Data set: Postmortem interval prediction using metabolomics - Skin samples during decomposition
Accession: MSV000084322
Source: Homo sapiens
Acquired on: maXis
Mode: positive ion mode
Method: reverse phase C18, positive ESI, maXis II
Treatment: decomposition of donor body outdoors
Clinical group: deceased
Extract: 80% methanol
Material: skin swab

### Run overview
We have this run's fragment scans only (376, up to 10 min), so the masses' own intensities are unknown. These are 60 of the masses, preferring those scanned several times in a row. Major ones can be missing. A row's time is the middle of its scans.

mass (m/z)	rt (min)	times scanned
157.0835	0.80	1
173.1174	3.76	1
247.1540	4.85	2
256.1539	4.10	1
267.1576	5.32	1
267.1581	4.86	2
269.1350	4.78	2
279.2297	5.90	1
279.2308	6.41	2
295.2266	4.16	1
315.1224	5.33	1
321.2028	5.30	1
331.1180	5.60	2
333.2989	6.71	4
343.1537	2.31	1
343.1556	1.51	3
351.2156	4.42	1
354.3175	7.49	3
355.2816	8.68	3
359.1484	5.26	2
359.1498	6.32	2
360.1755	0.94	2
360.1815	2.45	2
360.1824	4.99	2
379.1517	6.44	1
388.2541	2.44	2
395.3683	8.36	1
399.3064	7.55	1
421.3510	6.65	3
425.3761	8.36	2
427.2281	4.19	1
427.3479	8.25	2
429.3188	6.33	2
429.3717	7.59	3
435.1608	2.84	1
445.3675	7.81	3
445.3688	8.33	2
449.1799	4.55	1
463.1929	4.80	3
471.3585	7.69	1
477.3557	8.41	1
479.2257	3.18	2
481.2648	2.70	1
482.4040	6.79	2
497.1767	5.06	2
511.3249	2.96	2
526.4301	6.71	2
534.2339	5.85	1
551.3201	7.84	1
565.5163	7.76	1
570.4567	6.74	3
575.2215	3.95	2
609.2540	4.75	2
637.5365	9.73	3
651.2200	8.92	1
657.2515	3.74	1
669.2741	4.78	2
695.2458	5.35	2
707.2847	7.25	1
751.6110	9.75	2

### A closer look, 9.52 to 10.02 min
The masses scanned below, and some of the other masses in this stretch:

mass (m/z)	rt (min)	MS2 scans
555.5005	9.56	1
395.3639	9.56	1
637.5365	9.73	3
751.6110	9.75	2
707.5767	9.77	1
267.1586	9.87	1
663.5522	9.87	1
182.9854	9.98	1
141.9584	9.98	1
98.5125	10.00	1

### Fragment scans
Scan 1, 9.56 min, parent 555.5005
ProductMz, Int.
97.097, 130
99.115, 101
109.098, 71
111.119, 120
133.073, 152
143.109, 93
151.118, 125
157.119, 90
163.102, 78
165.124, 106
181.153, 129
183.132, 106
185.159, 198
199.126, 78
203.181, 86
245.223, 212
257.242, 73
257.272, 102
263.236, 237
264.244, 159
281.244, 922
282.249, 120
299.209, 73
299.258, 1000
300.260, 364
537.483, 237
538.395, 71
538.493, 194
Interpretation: Tentative composition C34H67O5+. A better scan would help confirm this. Much of the strong signal is not assigned to this ion.

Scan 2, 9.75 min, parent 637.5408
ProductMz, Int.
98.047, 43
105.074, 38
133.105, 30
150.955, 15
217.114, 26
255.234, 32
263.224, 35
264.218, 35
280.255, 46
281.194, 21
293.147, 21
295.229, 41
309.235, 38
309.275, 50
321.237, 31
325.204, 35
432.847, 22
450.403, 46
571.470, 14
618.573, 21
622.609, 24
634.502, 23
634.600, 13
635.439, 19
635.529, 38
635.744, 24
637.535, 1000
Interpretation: Tentative composition C39H73O6+. This ion alone may not settle the call.

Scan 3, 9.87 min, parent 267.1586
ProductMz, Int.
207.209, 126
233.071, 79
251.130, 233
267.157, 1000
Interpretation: The ion is C15H23O4+. A better scan would help confirm this. Estimated probability 0.90.
Peak assignments: 251.130 C14H19O4+ (CH4 lost) | 267.157 C15H23O4+ (precursor)

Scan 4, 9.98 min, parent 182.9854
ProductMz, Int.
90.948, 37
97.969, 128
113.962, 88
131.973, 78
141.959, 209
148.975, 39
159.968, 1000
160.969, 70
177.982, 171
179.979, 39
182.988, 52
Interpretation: Likely inorganic or metal-containing ion. Estimated probability 0.80.

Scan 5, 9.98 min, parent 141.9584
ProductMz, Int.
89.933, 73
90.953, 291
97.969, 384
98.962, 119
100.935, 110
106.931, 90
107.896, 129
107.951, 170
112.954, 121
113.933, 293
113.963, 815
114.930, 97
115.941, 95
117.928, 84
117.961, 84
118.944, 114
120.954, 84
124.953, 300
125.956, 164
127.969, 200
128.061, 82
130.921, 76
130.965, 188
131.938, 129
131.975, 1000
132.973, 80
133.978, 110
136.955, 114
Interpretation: Likely inorganic or metal-containing ion. A better scan would help confirm this. Estimated probability 0.78.

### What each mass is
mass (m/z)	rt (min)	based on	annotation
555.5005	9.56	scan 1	tentatively C34H67O5+ (the spectrum may be mixed)
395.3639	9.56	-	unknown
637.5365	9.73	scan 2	tentatively C39H73O6+
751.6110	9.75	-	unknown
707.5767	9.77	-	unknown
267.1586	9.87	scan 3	probably C15H23O4+
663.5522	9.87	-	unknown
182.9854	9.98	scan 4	probably an inorganic or metal-containing ion
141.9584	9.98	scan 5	probably an inorganic or metal-containing ion
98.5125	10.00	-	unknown